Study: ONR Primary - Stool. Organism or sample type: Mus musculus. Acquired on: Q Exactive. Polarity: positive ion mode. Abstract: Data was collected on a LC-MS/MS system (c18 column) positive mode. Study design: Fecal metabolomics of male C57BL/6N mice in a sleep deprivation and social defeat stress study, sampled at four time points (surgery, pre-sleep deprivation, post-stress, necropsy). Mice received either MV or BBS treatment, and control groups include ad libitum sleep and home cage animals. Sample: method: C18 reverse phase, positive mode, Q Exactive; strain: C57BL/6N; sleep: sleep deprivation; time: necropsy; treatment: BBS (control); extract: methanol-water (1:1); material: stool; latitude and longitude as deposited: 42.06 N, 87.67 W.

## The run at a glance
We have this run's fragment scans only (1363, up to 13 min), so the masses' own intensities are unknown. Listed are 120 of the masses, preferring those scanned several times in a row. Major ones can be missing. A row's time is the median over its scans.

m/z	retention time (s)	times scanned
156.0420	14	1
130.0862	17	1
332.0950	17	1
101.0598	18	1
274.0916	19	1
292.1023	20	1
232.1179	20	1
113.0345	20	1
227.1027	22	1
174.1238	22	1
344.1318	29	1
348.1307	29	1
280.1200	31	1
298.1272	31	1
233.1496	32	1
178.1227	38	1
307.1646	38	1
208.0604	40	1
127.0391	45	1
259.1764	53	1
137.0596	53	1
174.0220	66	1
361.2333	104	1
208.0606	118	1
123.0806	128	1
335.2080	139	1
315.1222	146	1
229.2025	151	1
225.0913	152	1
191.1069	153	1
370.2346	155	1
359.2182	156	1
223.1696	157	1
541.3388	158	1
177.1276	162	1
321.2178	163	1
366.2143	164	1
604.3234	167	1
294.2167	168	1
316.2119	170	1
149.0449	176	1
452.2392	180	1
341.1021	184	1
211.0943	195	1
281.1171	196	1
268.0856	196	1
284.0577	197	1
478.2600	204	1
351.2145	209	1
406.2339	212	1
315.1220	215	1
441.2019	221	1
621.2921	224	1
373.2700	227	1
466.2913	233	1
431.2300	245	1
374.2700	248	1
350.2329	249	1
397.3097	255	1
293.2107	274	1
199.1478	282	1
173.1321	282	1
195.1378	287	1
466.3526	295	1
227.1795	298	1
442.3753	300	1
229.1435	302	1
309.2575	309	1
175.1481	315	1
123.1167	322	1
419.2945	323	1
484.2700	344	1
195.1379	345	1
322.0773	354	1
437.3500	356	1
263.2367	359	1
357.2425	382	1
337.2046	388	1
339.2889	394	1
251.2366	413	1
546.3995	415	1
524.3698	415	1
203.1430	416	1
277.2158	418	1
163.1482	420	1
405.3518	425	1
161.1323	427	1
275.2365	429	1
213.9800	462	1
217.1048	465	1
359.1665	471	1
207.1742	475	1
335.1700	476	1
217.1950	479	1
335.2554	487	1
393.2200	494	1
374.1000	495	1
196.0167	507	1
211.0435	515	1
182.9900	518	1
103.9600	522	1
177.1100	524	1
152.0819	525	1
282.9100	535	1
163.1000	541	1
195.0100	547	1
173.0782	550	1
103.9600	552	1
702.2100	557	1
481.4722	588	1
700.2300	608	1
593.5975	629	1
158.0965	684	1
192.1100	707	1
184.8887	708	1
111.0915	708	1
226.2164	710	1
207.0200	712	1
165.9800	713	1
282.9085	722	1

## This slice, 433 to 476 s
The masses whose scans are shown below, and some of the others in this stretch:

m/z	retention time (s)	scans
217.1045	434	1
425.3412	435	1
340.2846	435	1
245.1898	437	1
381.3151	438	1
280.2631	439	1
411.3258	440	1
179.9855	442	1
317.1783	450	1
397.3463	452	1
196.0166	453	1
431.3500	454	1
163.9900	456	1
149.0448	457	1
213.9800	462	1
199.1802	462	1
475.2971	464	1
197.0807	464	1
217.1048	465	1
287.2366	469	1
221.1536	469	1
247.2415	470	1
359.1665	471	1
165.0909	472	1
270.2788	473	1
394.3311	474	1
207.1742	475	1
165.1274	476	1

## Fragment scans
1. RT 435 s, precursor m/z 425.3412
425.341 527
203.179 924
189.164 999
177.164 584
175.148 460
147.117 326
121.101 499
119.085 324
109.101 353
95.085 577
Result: The ion is C29H45O2+. Likely class: Prenol lipids.
Annotated peaks:
95.085 C7H11+
109.101 C8H13+
119.085 C9H11+
121.101 C9H13+
147.117 C11H15+
175.148 C13H19+
177.164 C13H21+
189.164 C14H21+
203.179 C15H23+
425.341 C29H45O2+ precursor

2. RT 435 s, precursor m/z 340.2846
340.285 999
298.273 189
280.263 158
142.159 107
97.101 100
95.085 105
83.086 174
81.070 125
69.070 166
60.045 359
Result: Ion C20H38NO3+, likely [M+H]+ of C20H37NO3; structure open. Likely class: Fatty Acyls.
Annotated peaks:
60.045 C2H6NO+
69.070 C5H9+
81.070 C6H9+
83.086 C6H11+
95.085 C7H11+
97.101 C7H13+
142.159 C9H20N+
280.263 C18H34NO+ (loss of C2H4O2)
298.273 C18H36NO2+ (loss of C2H2O)
340.285 C20H38NO3+ precursor

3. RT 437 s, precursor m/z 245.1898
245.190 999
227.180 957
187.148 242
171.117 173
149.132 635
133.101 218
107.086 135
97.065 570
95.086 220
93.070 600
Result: The ion is C17H25O+.
Annotated peaks:
93.070 C7H9+
95.086 C7H11+
97.065 C6H9O+
107.086 C8H11+
133.101 C10H13+
149.132 C11H17+ (loss of C6H8O)
171.117 C13H15+ (loss of C4H10O)
187.148 C14H19+ (loss of C3H6O)
227.180 C17H23+ (loss of H2O)
245.190 C17H25O+ precursor

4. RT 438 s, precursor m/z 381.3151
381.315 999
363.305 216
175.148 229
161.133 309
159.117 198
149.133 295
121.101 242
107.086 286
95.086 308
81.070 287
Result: The ion is C27H41O+.
Annotated peaks:
81.070 C6H9+
95.086 C7H11+
107.086 C8H11+
121.101 C9H13+
149.133 C11H17+
159.117 C12H15+
161.133 C12H17+
175.148 C13H19+
363.305 C27H39+ (loss of H2O)
381.315 C27H41O+ precursor

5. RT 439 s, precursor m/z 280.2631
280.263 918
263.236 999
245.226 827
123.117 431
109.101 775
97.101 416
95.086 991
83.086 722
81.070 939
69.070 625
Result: The ion is C18H34NO+. Likely class: Fatty Acyls.
Annotated peaks:
69.070 C5H9+
81.070 C6H9+
83.086 C6H11+
95.086 C7H11+
97.101 C7H13+
109.101 C8H13+
123.117 C9H15+
245.226 C18H29+ (loss of H2O + NH3)
263.236 C18H31O+ (loss of NH3)
280.263 C18H34NO+ precursor

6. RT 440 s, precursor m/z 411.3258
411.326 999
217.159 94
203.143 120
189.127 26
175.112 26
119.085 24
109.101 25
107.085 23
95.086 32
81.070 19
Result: The ion is C28H43O2+.
Annotated peaks:
81.070 C6H9+
95.086 C7H11+
107.085 C8H11+
109.101 C8H13+
119.085 C9H11+
175.112 C12H15O+
189.127 C13H17O+
203.143 C14H19O+
217.159 C15H21O+
411.326 C28H43O2+ precursor

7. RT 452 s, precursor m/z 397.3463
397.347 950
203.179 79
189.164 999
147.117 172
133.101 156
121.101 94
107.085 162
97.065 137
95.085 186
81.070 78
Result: The ion is C28H45O+.
Annotated peaks:
81.070 C6H9+
95.085 C7H11+
97.065 C6H9O+
107.085 C8H11+
121.101 C9H13+
133.101 C10H13+
147.117 C11H15+
189.164 C14H21+
203.179 C15H23+
397.347 C28H45O+ precursor

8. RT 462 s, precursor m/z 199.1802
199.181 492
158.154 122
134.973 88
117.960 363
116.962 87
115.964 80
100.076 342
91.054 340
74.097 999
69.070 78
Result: Ion C11H23N2O+, likely [M+H]+ of C11H22N2O; structure open. Likely class: Organic carbonic acids and derivatives.
Chance of each structure for C11H22N2O [M+H]+:
3-cyclohexyl-1,1-diethylurea, CCN(CC)C(=O)NC1CCCCC1 38%
something else 62%
Annotated peaks:
69.070 C5H9+
74.097 C4H12N+
91.054 C7H7+
100.076 C5H10NO+ (loss of C6H13N)
158.154 C9H20NO+ (loss of C2H3N)
199.181 C11H23N2O+ precursor

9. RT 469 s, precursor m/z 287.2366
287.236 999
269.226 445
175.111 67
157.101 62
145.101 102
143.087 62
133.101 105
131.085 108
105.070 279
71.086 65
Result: The ion is C20H31O+.
Annotated peaks:
71.086 C5H11+
105.070 C8H9+
131.085 C10H11+
133.101 C10H13+
145.101 C11H13+
157.101 C12H13+
175.111 C12H15O+
269.226 C20H29+ (loss of H2O)
287.236 C20H31O+ precursor

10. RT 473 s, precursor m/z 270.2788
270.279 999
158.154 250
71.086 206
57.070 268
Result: Ion C17H36NO+, likely [M+H]+ of C17H35NO; structure open.
Chance of each structure for C17H35NO [M+H]+:
N,N-bis(2-ethylhexyl)formamide, CCCCC(CC)CN(C=O)CC(CC)CCCC 28%
N,N-dioctylformamide, CCCCCCCCN(C=O)CCCCCCCC 6%
N-octylnonanamide, CCCCCCCCNC(=O)CCCCCCCC 4%
something else 62%
Annotated peaks:
57.070 C4H9+
71.086 C5H11+
158.154 C9H20NO+
270.279 C17H36NO+ precursor

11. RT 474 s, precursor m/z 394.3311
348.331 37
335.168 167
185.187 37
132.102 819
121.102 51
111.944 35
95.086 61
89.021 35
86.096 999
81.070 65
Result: [M+H]+ of FA 18:2 amide of leucine, C24H43NO3; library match, given at the level the spectrum supports. Class: N-acyl amide.
Annotated peaks:
81.070 C6H9+
86.096 C5H12N+
95.086 C7H11+
132.102 C6H14NO2+

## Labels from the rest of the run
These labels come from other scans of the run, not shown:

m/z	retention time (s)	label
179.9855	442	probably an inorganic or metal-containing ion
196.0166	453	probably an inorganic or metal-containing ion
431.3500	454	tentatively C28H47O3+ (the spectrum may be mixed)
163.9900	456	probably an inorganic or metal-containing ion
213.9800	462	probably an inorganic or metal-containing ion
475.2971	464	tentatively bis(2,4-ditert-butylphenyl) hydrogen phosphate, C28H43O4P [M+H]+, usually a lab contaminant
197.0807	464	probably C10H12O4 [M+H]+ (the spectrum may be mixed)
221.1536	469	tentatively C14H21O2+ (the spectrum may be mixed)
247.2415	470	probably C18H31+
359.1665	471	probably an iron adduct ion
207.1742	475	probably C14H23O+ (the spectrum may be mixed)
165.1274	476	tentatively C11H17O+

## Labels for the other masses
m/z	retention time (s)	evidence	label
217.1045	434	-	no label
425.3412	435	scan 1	C29H45O2+
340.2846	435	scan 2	probably C20H37NO3 [M+H]+
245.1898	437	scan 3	C17H25O+
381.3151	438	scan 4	C27H41O+
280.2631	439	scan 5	C18H34NO+
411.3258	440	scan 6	C28H43O2+
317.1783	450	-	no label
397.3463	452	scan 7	C28H45O+
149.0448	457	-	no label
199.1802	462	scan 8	probably C11H22N2O [M+H]+
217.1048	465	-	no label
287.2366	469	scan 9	C20H31O+
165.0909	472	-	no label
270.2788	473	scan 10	probably C17H35NO [M+H]+
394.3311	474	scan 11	putatively FA 18:2 amide of leucine, C24H43NO3 [M+H]+